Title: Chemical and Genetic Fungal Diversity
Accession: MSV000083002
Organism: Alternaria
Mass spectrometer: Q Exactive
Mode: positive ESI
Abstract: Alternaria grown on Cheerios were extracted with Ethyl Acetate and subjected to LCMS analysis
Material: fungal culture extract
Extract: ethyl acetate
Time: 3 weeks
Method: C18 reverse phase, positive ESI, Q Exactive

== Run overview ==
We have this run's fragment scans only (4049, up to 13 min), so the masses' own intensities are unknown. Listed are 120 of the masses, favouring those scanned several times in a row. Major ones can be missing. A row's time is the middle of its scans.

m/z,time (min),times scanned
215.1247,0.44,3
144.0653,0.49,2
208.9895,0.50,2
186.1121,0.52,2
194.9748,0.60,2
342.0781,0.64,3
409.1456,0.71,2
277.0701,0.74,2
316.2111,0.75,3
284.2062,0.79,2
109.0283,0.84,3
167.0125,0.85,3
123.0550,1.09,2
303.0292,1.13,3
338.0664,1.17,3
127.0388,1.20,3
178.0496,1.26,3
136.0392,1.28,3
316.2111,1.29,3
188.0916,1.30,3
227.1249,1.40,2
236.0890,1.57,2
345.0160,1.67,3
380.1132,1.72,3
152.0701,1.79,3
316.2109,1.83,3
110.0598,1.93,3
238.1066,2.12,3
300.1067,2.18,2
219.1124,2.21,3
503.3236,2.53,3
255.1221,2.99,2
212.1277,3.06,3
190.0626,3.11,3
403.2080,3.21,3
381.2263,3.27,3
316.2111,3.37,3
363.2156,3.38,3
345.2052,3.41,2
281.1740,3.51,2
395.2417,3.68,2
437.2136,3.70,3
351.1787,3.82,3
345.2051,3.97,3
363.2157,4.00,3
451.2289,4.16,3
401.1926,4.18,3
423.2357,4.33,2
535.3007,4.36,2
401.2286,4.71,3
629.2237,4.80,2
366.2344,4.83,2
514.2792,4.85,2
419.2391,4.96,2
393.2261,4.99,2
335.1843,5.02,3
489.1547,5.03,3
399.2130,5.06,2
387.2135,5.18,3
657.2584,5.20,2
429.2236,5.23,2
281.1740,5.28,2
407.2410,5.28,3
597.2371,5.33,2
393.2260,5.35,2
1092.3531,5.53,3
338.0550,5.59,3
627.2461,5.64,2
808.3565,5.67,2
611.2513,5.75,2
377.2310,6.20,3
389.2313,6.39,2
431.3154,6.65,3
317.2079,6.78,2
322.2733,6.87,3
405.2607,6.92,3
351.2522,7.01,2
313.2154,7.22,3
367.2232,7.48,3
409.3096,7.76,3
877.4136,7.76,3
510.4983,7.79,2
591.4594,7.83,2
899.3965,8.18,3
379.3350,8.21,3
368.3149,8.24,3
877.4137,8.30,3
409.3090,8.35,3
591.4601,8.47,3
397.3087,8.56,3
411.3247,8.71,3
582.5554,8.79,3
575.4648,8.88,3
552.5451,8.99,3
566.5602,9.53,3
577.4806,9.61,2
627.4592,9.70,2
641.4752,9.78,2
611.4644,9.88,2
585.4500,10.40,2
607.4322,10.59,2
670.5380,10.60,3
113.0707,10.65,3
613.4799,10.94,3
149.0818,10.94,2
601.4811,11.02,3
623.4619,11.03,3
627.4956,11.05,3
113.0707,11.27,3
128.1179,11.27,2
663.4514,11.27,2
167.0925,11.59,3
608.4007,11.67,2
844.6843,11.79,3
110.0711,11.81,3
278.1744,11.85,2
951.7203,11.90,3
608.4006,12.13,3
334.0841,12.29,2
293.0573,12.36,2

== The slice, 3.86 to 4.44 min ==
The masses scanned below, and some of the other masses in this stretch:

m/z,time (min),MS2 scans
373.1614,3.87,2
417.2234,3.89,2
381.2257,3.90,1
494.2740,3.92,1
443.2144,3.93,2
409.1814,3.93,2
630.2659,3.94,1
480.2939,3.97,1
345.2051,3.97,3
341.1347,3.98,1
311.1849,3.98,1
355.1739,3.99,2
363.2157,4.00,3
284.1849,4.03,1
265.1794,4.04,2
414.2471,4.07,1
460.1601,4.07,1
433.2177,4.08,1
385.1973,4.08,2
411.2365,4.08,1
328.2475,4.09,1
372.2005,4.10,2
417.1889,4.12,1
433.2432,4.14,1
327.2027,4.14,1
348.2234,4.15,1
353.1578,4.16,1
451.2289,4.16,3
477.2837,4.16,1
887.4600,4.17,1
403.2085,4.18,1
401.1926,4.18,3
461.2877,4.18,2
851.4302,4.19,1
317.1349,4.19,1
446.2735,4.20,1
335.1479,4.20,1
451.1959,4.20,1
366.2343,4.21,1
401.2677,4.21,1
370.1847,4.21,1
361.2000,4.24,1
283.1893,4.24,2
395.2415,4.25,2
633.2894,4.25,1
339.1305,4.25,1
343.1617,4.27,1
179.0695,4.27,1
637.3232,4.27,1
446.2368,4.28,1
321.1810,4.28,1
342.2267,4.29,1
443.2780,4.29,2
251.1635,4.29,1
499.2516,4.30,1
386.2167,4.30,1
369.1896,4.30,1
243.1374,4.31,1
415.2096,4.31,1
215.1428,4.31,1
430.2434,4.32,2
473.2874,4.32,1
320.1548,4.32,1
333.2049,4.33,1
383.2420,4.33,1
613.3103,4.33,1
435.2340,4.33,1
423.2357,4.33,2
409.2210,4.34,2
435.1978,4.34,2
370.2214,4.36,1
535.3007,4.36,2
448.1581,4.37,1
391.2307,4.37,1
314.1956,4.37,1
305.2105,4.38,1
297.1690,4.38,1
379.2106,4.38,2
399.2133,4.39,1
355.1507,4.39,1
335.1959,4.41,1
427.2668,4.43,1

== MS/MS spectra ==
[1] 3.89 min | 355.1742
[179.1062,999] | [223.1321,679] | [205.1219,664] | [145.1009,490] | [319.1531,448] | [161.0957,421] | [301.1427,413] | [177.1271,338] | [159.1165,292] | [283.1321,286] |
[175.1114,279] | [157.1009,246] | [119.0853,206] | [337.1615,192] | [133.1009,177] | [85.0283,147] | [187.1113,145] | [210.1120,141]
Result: Likely formula C18H26O7 ([M+H]+, ion C18H27O7+).
Peak formulas, by exact mass: 85.0283 C4H5O2+; 119.0853 C9H11+; 133.1009 C10H13+; 145.1009 C11H13+; 157.1009 C12H13+; 159.1165 C12H15+; 161.0957 C11H13O+; 175.1114 C12H15O+; 177.1271 C12H17O+; 179.1062 C11H15O2+; 187.1113 C13H15O+; 205.1219 C13H17O2+; 223.1321 C13H19O3+; 283.1321 C18H19O3+; 301.1427 C18H21O4+ loss of 3 H2O; 319.1531 C18H23O5+ loss of 2 H2O

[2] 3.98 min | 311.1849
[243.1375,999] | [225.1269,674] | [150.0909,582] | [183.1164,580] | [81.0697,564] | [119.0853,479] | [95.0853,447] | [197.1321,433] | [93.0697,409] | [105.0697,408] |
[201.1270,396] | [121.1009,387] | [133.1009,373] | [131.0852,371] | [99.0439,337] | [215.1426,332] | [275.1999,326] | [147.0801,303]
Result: Ion formula probably C17H27O5+. This ion alone may not settle the call.
Peak formulas, by exact mass: 81.0697 C6H9+; 93.0697 C7H9+; 95.0853 C7H11+; 99.0439 C5H7O2+; 105.0697 C8H9+; 119.0853 C9H11+; 131.0852 C10H11+; 133.1009 C10H13+; 147.0801 C10H11O+; 183.1164 C14H15+; 197.1321 C15H17+; 201.1270 C14H17O+; 215.1426 C15H19O+; 225.1269 C16H17O+; 243.1375 C16H19O2+

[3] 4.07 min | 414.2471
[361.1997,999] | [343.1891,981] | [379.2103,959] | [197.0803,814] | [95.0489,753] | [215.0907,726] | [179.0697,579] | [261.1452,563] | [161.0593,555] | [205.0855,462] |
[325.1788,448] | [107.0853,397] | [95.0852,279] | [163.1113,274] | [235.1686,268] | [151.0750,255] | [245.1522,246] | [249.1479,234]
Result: Likely formula C21H32O7 ([M+NH4]+, ion C21H36NO7+).
Peak formulas, by exact mass: 95.0489 C6H7O+; 95.0852 C7H11+; 107.0853 C8H11+; 151.0750 C9H11O2+; 161.0593 C10H9O2+; 163.1113 C11H15O+; 179.0697 C10H11O3+; 197.0803 C10H13O4+; 205.0855 C12H13O3+; 215.0907 C10H15O5+; 235.1686 C15H23O2+; 249.1479 C15H21O3+; 325.1788 C21H25O3+; 343.1891 C21H27O4+; 361.1997 C21H29O5+ loss of 2 H2O + NH3; 379.2103 C21H31O6+ loss of H2O + NH3

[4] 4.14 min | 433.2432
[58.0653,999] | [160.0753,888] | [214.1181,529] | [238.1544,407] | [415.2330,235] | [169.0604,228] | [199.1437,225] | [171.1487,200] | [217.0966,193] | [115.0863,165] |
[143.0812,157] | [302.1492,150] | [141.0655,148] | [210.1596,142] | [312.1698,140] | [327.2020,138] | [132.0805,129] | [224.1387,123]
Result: Tentatively CC(C)CC1NC(=O)C(C)N(C)C(=O)CNC(=O)C(C(O)c2ccccc2)N(C)C1=O or a related isomer (C22H32N4O5, [M+H]+). Class: Carboxylic acids and derivatives.
Peak formulas, by exact mass: 58.0653 C3H8N+; 115.0863 C5H11N2O+; 132.0805 C9H10N+; 141.0655 C6H9N2O2+; 143.0812 C6H11N2O2+; 160.0753 C10H10NO+; 169.0604 C7H9N2O3+; 171.1487 C9H19N2O+; 199.1437 C10H19N2O2+; 210.1596 C11H20N3O+; 214.1181 C9H16N3O3+; 217.0966 C12H13N2O2+; 224.1387 C11H18N3O2+; 238.1544 C12H20N3O2+; 302.1492 C16H20N3O3+; 312.1698 C18H22N3O2+; 327.2020 C15H27N4O4+; 415.2330 C22H31N4O4+ loss of H2O

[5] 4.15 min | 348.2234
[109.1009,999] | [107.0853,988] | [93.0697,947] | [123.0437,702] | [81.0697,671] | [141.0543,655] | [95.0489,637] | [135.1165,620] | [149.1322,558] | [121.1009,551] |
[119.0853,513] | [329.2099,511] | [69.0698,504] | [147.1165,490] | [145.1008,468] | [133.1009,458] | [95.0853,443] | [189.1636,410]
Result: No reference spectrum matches. Formula: undetermined. Small ions: 147.1165 C11H15+, 145.1008 C11H13+, 141.0543 C7H9O3+, 135.1165 C10H15+, 133.1009 C10H13+, 123.0437 C7H7O2+, 119.0853 C9H11+, 109.1009 C8H13+, 107.0853 C8H11+, 95.0853 C7H11+, 95.0489 C6H7O+, 93.0697 C7H9+, 81.0697 C6H9+, 69.0698 C5H9+.

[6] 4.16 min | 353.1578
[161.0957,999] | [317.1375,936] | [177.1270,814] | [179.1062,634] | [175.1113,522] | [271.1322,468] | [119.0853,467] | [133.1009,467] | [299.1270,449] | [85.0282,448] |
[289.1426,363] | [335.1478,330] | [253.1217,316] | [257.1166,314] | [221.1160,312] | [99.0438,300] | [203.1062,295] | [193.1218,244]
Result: Likely formula C18H24O7 ([M+H]+, ion C18H25O7+).
Peak formulas, by exact mass: 85.0282 C4H5O2+; 99.0438 C5H7O2+; 119.0853 C9H11+; 133.1009 C10H13+; 161.0957 C11H13O+; 175.1113 C12H15O+; 177.1270 C12H17O+; 179.1062 C11H15O2+; 193.1218 C12H17O2+; 203.1062 C13H15O2+; 221.1160 C13H17O3+; 253.1217 C17H17O2+; 257.1166 C16H17O3+; 271.1322 C17H19O3+; 289.1426 C17H21O4+ loss of CH2O2 + H2O; 299.1270 C18H19O4+ loss of 3 H2O; 317.1375 C18H21O5+ loss of 2 H2O; 335.1478 C18H23O6+ loss of H2O

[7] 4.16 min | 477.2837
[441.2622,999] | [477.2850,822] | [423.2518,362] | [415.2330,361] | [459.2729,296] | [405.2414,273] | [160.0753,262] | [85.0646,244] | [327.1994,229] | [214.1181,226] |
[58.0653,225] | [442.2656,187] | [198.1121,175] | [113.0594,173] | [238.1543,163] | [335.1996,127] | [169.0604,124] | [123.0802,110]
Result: Ion formula probably C27H41O7+.
Peak formulas, by exact mass: 85.0646 C5H9O+; 113.0594 C6H9O2+; 123.0802 C8H11O+; 405.2414 C27H33O3+; 423.2518 C27H35O4+ loss of 3 H2O; 441.2622 C27H37O5+ loss of 2 H2O; 459.2729 C27H39O6+ loss of H2O; 477.2850 C27H41O7+ (precursor)

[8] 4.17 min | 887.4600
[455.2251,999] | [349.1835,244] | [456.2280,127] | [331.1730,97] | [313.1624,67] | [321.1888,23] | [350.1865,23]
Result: Appears at about the same time as scan 4, and together they fit one molecule, C22H32N4O5, as [M+H]+ there and [2M+Na]+ here. Tentatively CC(C)CC1NC(=O)C(C)N(C)C(=O)CNC(=O)C(C(O)c2ccccc2)N(C)C1=O or a related isomer (C22H32N4O5, [2M+Na]+). Class: Carboxylic acids and derivatives. This ion alone may not settle the call.

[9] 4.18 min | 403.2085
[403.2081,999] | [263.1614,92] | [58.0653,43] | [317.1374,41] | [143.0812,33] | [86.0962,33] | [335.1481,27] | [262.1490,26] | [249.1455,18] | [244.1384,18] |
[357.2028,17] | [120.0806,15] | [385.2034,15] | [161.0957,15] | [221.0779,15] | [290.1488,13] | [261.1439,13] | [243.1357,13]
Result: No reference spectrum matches. Formula: undetermined. Precursor loses CH2O2 to 357.2028. Small ions: 143.0812 C6H11N2O2+, 120.0806 C8H10N+, 86.0962 C5H12N+, 58.0653 C3H8N+.

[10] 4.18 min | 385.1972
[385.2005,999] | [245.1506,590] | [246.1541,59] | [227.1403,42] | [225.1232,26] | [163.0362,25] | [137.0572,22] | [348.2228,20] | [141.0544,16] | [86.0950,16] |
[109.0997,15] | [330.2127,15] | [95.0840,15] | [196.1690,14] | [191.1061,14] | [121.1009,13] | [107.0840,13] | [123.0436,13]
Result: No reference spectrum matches. Formula: undetermined.

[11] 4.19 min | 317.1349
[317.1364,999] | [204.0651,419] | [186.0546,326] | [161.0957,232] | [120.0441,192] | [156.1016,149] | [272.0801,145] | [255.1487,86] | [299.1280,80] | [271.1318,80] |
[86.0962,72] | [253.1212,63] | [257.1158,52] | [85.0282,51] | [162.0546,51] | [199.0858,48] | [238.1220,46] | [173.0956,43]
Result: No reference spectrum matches. Formula: undetermined. Small ions: 156.1016 C8H14NO2+, 86.0962 C5H12N+, 85.0282 C4H5O2+.

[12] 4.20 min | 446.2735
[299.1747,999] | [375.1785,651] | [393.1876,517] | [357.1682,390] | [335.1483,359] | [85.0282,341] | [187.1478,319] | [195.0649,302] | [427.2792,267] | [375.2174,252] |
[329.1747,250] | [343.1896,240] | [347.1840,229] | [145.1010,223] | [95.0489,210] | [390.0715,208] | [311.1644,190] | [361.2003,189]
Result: Ion formula probably C22H40NO8+. This scan alone may not settle the call.

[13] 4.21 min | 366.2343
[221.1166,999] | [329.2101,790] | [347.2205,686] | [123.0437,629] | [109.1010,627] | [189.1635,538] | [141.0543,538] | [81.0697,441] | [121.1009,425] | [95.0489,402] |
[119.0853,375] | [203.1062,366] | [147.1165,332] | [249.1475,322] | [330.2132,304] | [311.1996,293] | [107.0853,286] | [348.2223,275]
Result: Likely formula C21H32O5 ([M+H]+, ion C21H33O5+). The selected precursor is its M+1 isotope peak.

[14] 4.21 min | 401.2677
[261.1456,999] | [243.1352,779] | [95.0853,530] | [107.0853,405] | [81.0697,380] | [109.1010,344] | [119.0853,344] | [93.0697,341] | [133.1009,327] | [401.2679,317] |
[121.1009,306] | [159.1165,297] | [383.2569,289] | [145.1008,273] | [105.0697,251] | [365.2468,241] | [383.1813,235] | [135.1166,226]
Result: Ion formula C25H37O4+; adduct and structure open.
Peak formulas, by exact mass: 81.0697 C6H9+; 93.0697 C7H9+; 95.0853 C7H11+; 105.0697 C8H9+; 107.0853 C8H11+; 109.1010 C8H13+; 119.0853 C9H11+; 133.1009 C10H13+; 135.1166 C10H15+; 145.1008 C11H13+; 159.1165 C12H15+; 365.2468 C25H33O2+ loss of 2 H2O; 383.2569 C25H35O3+ loss of H2O; 401.2679 C25H37O4+ (precursor)

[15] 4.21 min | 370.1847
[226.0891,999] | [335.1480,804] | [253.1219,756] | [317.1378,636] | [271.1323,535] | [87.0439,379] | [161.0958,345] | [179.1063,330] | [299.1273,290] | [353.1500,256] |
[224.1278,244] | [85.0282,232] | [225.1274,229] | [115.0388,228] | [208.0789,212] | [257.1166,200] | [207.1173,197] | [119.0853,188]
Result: Comes out with scan 6, and together they fit one molecule, C18H24O7, as [M+H]+ there and [M+NH4]+ here. That would make the ion C18H28NO7+.
Peak formulas, by exact mass: 85.0282 C4H5O2+; 87.0439 C4H7O2+; 115.0388 C5H7O3+; 119.0853 C9H11+; 161.0958 C11H13O+; 179.1063 C11H15O2+; 207.1173 C16H15+; 224.1278 C12H18NO3+; 225.1274 C16H17O+; 253.1219 C17H17O2+; 257.1166 C16H17O3+; 271.1323 C17H19O3+; 299.1273 C18H19O4+; 317.1378 C18H21O5+ loss of 2 H2O + NH3; 335.1480 C18H23O6+ loss of H2O + NH3

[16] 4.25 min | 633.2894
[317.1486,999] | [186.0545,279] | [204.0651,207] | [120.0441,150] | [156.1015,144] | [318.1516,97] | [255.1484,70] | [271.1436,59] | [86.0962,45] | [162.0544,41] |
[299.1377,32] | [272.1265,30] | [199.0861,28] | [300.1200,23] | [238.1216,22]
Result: The ion at 317.1486 would be the monomer if this is a proton-bound dimer. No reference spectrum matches. Formula: undetermined. Small ions: 156.1015 C8H14NO2+.

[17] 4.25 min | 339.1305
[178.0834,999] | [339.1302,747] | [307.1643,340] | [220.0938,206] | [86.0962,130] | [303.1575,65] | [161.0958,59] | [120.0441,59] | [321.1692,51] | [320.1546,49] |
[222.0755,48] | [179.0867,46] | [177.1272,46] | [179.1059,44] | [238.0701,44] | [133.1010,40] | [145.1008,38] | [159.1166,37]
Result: Likely formula C17H20N2O4 ([M+Na]+, ion C17H20N2NaO4+). This ion alone may not settle the call.
Peak formulas, by exact mass: 86.0962 C5H12N+; 120.0441 C7H6NO+; 133.1010 C10H13+; 161.0958 C11H13O+; 177.1272 C12H17O+; 178.0834 C8H13NNaO2+; 179.1059 C11H15O2+; 220.0938 C10H15NNaO3+; 222.0755 C11H12NO4+; 339.1302 C17H20N2NaO4+ (precursor)

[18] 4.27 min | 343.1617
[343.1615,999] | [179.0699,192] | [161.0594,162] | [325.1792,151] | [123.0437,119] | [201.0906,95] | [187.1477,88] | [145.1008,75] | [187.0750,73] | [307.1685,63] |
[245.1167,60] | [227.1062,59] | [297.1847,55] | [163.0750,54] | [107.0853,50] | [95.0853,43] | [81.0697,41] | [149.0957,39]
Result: Ion formula probably C17H24N2NaO4+. This scan alone may not settle the call.
Peak formulas, by exact mass: 81.0697 C6H9+; 95.0853 C7H11+; 107.0853 C8H11+; 123.0437 C7H7O2+; 145.1008 C11H13+; 149.0957 C10H13O+; 161.0594 C10H9O2+; 163.0750 C10H11O2+; 179.0699 C10H11O3+; 187.0750 C12H11O2+; 187.1477 C14H19+; 201.0906 C13H13O2+; 227.1062 C15H15O2+; 245.1167 C15H17O3+ loss of C2H7N2NaO; 343.1615 C17H24N2NaO4+ (precursor)

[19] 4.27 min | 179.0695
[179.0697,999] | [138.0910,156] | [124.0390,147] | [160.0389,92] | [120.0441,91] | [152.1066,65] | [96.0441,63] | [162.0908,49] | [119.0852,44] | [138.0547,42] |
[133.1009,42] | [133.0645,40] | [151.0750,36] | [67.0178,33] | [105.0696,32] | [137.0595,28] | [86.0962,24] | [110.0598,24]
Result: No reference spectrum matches. Formula: undetermined. Precursor loses CO to 151.0750, C2H2O to 137.0595, CH2O2 to 133.0645, C2H2O3 to 105.0696. Small ions: 138.0547 C7H8NO2+, 137.0595 C8H9O2+, 124.0390 C6H6NO2+, 119.0852 C9H11+, 110.0598 C6H8NO+, 105.0696 C8H9+, 67.0178 C4H3O+.

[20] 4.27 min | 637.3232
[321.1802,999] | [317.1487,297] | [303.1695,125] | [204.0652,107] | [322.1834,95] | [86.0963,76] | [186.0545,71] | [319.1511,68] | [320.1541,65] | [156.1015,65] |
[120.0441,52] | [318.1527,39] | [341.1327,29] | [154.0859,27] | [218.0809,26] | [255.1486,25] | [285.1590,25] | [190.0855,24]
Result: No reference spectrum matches. Formula: undetermined. Small ions: 156.1015 C8H14NO2+, 86.0963 C5H12N+.

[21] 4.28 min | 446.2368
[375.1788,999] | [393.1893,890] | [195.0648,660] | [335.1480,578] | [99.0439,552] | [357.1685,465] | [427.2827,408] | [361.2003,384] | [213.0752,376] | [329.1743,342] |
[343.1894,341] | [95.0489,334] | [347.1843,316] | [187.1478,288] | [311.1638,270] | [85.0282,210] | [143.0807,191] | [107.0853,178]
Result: Ion formula probably C21H36NO9+. This ion alone may not settle the call.
Peak formulas, by exact mass: 85.0282 C4H5O2+; 95.0489 C6H7O+; 99.0439 C5H7O2+; 107.0853 C8H11+; 187.1478 C14H19+; 195.0648 C10H11O4+; 213.0752 C10H13O5+; 311.1638 C20H23O3+; 329.1743 C20H25O4+; 335.1480 C18H23O6+; 347.1843 C20H27O5+; 357.1685 C21H25O5+; 375.1788 C21H27O6+; 393.1893 C21H29O7+ loss of 2 H2O + NH3

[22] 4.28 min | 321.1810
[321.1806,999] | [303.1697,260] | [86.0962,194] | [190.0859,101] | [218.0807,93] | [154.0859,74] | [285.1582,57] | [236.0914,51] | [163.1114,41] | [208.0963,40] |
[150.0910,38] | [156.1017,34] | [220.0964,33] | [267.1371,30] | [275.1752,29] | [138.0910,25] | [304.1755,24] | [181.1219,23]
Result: Likely metal adduct ion.

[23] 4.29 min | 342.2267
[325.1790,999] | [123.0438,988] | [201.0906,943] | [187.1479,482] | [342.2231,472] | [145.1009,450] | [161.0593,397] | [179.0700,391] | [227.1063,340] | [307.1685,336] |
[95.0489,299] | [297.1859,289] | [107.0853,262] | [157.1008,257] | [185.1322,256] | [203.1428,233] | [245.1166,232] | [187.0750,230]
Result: Likely formula C18H28O5 ([M+NH4]+, ion C18H32NO5+). This scan alone may not settle the call.
Peak formulas, by exact mass: 95.0489 C6H7O+; 107.0853 C8H11+; 123.0438 C7H7O2+; 145.1009 C11H13+; 157.1008 C12H13+; 161.0593 C10H9O2+; 179.0700 C10H11O3+; 185.1322 C14H17+; 187.0750 C12H11O2+; 187.1479 C14H19+; 342.2231 C18H32NO5+ (precursor)
Structure candidates for C18H28O5 [M+NH4]+, most likely first: Hymeglusin, CC(=CC(=O)O)C=C(C)CC(C)CCCCC1OC(=O)C1CO, p=25%; CC(=CC(=O)O)C=C(C)C(C)CCCCCC1OC(=O)C1CO, p=3%; something else, p=72%

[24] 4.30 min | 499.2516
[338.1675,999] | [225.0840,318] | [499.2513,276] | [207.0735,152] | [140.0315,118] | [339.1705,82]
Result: Ion formula probably C24H36N4NaO6+.
Peak formulas, by exact mass: 140.0315 C4H7NNaO3+; 207.0735 C8H12N2NaO3+; 225.0840 C8H14N2NaO4+; 338.1675 C14H25N3NaO5+; 499.2513 C24H36N4NaO6+ (precursor)

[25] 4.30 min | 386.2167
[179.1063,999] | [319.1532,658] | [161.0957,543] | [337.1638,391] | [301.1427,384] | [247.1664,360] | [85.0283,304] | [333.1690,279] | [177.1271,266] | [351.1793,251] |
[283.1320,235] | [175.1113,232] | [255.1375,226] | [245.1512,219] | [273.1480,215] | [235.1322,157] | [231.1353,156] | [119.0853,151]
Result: Likely formula C19H28O7 ([M+NH4]+, ion C19H32NO7+).
Peak formulas, by exact mass: 85.0283 C4H5O2+; 119.0853 C9H11+; 161.0957 C11H13O+; 175.1113 C12H15O+; 177.1271 C12H17O+; 179.1063 C11H15O2+; 235.1322 C14H19O3+; 255.1375 C17H19O2+; 273.1480 C17H21O3+; 283.1320 C18H19O3+; 301.1427 C18H21O4+; 319.1532 C18H23O5+; 333.1690 C19H25O5+ loss of 2 H2O + NH3; 337.1638 C18H25O6+; 351.1793 C19H27O6+ loss of H2O + NH3

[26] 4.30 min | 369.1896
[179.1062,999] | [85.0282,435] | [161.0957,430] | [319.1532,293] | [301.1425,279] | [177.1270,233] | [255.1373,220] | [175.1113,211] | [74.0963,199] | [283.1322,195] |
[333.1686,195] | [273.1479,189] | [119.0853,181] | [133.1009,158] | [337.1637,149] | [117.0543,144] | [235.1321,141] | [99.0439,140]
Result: Comes out with scan 25, and the two masses fit one molecule, C19H28O7, as [M+NH4]+ there and [M+H]+ here. That would make the ion C19H29O7+.
Peak formulas, by exact mass: 85.0282 C4H5O2+; 99.0439 C5H7O2+; 117.0543 C5H9O3+; 119.0853 C9H11+; 133.1009 C10H13+; 161.0957 C11H13O+; 175.1113 C12H15O+; 177.1270 C12H17O+; 179.1062 C11H15O2+; 235.1321 C14H19O3+; 255.1373 C17H19O2+; 273.1479 C17H21O3+; 283.1322 C18H19O3+; 301.1425 C18H21O4+; 319.1532 C18H23O5+; 333.1686 C19H25O5+ loss of 2 H2O; 337.1637 C18H25O6+ loss of CH4O

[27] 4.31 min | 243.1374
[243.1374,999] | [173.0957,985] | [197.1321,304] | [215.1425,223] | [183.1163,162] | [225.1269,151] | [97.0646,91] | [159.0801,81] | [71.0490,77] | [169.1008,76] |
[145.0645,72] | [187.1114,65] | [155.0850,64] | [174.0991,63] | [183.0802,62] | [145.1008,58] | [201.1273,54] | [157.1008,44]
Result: Ion formula C16H19O2+; adduct and structure open.
Peak formulas, by exact mass: 71.0490 C4H7O+; 97.0646 C6H9O+; 145.0645 C10H9O+ loss of C6H10O; 145.1008 C11H13+ loss of C5H6O2; 155.0850 C12H11+ loss of C4H8O2; 157.1008 C12H13+ loss of C4H6O2; 159.0801 C11H11O+ loss of C5H8O; 169.1008 C13H13+ loss of C3H6O2; 173.0957 C12H13O+ loss of C4H6O; 183.0802 C13H11O+ loss of C3H8O; 183.1163 C14H15+ loss of C2H4O2; 187.1114 C13H15O+ loss of C3H4O; 197.1321 C15H17+ loss of CH2O2; 201.1273 C14H17O+ loss of C2H2O; 215.1425 C15H19O+ loss of CO; 225.1269 C16H17O+ loss of H2O; 243.1374 C16H19O2+ (precursor)

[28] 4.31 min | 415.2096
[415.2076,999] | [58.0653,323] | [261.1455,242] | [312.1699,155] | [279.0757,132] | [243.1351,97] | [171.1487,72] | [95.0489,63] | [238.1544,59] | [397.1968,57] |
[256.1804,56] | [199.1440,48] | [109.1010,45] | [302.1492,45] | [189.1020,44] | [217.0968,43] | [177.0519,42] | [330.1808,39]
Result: Likely formula C22H32O6 ([M+Na]+, ion C22H32NaO6+). This scan alone may not settle the call.
Peak formulas, by exact mass: 95.0489 C6H7O+; 109.1010 C8H13+; 177.0519 C8H10NaO3+; 243.1351 C14H20NaO2+; 261.1455 C14H22NaO3+; 302.1492 C16H23NaO4+•; 312.1699 C18H25NaO3+•; 330.1808 C20H26O4+•; 397.1968 C22H30NaO5+ loss of H2O; 415.2076 C22H32NaO6+ (precursor)

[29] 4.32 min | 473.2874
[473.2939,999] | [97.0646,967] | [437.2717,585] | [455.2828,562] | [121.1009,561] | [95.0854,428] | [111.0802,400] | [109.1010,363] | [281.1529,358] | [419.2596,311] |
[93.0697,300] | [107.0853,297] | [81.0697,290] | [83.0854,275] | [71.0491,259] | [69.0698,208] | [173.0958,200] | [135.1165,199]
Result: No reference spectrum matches. Formula: undetermined. Small ions: 135.1165 C10H15+, 111.0802 C7H11O+, 109.1010 C8H13+, 107.0853 C8H11+, 97.0646 C6H9O+, 95.0854 C7H11+, 93.0697 C7H9+, 83.0854 C6H11+, 81.0697 C6H9+, 71.0491 C4H7O+, 69.0698 C5H9+.

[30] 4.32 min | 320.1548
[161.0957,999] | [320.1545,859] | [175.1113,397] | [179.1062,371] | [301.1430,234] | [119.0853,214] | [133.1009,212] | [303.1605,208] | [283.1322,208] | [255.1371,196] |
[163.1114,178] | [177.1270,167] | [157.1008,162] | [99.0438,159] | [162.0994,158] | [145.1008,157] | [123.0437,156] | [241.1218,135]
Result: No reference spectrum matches. Formula: undetermined. Small ions: 119.0853 C9H11+, 99.0438 C5H7O2+.

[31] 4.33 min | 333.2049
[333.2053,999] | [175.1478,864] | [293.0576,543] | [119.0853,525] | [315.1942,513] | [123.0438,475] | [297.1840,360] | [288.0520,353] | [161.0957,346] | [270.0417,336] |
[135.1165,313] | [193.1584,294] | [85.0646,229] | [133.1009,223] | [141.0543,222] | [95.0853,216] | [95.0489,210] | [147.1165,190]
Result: Likely formula C20H28O4 ([M+H]+, ion C20H29O4+).
Peak formulas, by exact mass: 85.0646 C5H9O+; 95.0489 C6H7O+; 95.0853 C7H11+; 119.0853 C9H11+; 123.0438 C7H7O2+; 133.1009 C10H13+; 135.1165 C10H15+; 141.0543 C7H9O3+; 147.1165 C11H15+; 161.0957 C11H13O+; 175.1478 C13H19+; 193.1584 C13H21O+; 297.1840 C20H25O2+ loss of 2 H2O; 315.1942 C20H27O3+ loss of H2O; 333.2053 C20H29O4+ (precursor)

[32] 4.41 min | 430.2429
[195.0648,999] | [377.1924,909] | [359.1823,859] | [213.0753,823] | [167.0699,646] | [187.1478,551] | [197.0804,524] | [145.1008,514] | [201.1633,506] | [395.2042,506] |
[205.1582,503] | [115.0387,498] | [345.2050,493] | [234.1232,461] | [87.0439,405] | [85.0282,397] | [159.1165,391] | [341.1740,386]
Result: Ion formula probably C21H36NO8+.
Peak formulas, by exact mass: 85.0282 C4H5O2+; 87.0439 C4H7O2+; 115.0387 C5H7O3+; 145.1008 C11H13+; 159.1165 C12H15+; 167.0699 C9H11O3+; 187.1478 C14H19+; 195.0648 C10H11O4+; 197.0804 C10H13O4+; 201.1633 C15H21+; 205.1582 C14H21O+; 213.0753 C10H13O5+; 341.1740 C21H25O4+

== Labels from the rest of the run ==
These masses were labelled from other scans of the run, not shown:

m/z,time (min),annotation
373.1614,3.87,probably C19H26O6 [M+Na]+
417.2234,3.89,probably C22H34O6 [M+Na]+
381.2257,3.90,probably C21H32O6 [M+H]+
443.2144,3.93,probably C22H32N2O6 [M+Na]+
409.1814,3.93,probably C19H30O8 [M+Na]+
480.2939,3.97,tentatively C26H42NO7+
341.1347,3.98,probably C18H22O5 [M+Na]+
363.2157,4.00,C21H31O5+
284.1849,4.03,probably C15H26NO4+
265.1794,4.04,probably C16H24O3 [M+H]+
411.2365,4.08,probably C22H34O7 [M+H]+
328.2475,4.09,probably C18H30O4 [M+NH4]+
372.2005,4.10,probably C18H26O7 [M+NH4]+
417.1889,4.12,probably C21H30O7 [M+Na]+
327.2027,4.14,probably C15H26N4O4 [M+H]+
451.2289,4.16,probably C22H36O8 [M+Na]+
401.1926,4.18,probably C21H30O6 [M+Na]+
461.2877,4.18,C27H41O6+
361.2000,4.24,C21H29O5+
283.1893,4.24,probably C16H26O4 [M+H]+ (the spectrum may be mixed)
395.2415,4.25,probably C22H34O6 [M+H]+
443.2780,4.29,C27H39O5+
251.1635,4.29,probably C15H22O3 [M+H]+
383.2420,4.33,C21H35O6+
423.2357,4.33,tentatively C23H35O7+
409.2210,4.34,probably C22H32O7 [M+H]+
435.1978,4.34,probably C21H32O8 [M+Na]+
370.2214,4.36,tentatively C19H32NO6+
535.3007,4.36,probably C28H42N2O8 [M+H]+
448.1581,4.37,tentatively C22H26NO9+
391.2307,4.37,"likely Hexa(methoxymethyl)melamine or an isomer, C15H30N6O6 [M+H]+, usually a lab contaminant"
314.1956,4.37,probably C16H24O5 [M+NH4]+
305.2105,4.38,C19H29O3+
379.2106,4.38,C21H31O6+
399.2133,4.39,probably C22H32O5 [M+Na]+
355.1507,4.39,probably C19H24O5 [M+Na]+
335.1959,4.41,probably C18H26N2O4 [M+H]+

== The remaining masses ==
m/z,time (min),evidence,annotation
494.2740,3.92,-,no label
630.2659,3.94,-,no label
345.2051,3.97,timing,probably [M+H-2H2O]+ of the molecule that gives 381.2257 (C21H32O6)
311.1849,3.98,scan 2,tentatively C17H27O5+
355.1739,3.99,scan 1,probably C18H26O7 [M+H]+
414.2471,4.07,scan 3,probably C21H32O7 [M+NH4]+
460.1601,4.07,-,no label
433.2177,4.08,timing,probably [M+Na]+ of the molecule that gives 411.2365 (C22H34O7)
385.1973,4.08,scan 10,no label
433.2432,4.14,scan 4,"tentatively CC(C)CC1NC(=O)C(C)N(C)C(=O)CNC(=O)C(C(O)c2ccccc2)N(C)C1=O or an isomer, C22H32N4O5 [M+H]+"
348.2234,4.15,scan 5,no label
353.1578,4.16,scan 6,probably C18H24O7 [M+H]+
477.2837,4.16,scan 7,tentatively C27H41O7+
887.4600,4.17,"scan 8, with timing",probably [2M+Na]+ of the molecule that gives 433.2432 (C22H32N4O5)
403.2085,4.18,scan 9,no label
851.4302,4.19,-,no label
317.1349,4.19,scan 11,no label
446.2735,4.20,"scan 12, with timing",probably [M+NH4]+ of the molecule that gives 451.2289 (C22H36O8)
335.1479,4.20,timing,probably [M+H-H2O]+ of the molecule that gives 353.1578 (C18H24O7)
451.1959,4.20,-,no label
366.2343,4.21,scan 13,perhaps an isotope peak of C21H33O5+
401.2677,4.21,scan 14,C25H37O4+
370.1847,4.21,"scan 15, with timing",probably [M+NH4]+ of the molecule that gives 353.1578 (C18H24O7)
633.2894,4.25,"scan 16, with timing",probably [2M+H]+ of the molecule that gives 339.1305 (C17H20N2O4)
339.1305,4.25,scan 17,probably C17H20N2O4 [M+Na]+
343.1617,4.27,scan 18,tentatively C17H24N2NaO4+
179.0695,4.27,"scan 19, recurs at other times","no label (perhaps background, or a peak's tail)"
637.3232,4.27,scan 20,no label
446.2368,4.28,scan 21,tentatively C21H36NO9+
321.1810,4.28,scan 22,probably a metal adduct ion
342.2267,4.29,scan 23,probably C18H28O5 [M+NH4]+
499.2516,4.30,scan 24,tentatively C24H36N4NaO6+
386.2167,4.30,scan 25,probably C19H28O7 [M+NH4]+
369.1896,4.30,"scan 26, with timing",probably [M+H]+ of the molecule that gives 386.2167 (C19H28O7)
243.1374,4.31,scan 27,C16H19O2+
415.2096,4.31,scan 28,probably C22H32O6 [M+Na]+
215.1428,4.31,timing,probably [M+H-2H2O]+ of the molecule that gives 251.1635 (C15H22O3)
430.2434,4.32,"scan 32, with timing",probably [M+NH4]+ of the molecule that gives 435.1978 (C21H32O8)
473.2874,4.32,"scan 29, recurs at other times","no label (perhaps background, or a peak's tail)"
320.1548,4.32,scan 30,no label
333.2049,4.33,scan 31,probably C20H28O4 [M+H]+
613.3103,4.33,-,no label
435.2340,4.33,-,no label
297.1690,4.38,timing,probably [M+H]+ of the molecule that gives 314.1956 (C16H24O5)
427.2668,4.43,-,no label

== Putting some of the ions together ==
- At 3.90 min, 2 masses probably come from one molecule, C21H32O6: 381.2257 [M+H]+ and 345.2051 [M+H-2H2O]+.
- At 4.08 min, 2 masses probably come from one molecule, C22H34O7: 411.2365 [M+H]+ and 433.2177 [M+Na]+.
- At 4.14 min, 2 masses probably come from one molecule, tentatively CC(C)CC1NC(=O)C(C)N(C)C(=O)CNC(=O)C(C(O)c2ccccc2)N(C)C1=O or an isomer (C22H32N4O5): 433.2432 [M+H]+ and 887.4600 [2M+Na]+.
- At 4.16 min, 3 masses probably come from one molecule, C18H24O7: 353.1578 [M+H]+, 370.1847 [M+NH4]+ and 335.1479 [M+H-H2O]+.
- At 4.16 min, 2 masses probably come from one molecule, C22H36O8: 451.2289 [M+Na]+ and 446.2735 [M+NH4]+.
- At 4.25 min, 2 masses probably come from one molecule, C17H20N2O4: 339.1305 [M+Na]+ and 633.2894 [2M+H]+.
- At 4.29 min, 2 masses probably come from one molecule, C15H22O3: 251.1635 [M+H]+ and 215.1428 [M+H-2H2O]+.
- At 4.30 min, 2 masses probably come from one molecule, C19H28O7: 386.2167 [M+NH4]+ and 369.1896 [M+H]+.
- At 4.34 min, 2 masses probably come from one molecule, C21H32O8: 435.1978 [M+Na]+ and 430.2434 [M+NH4]+.
- At 4.37 min, 2 masses probably come from one molecule, C16H24O5: 314.1956 [M+NH4]+ and 297.1690 [M+H]+.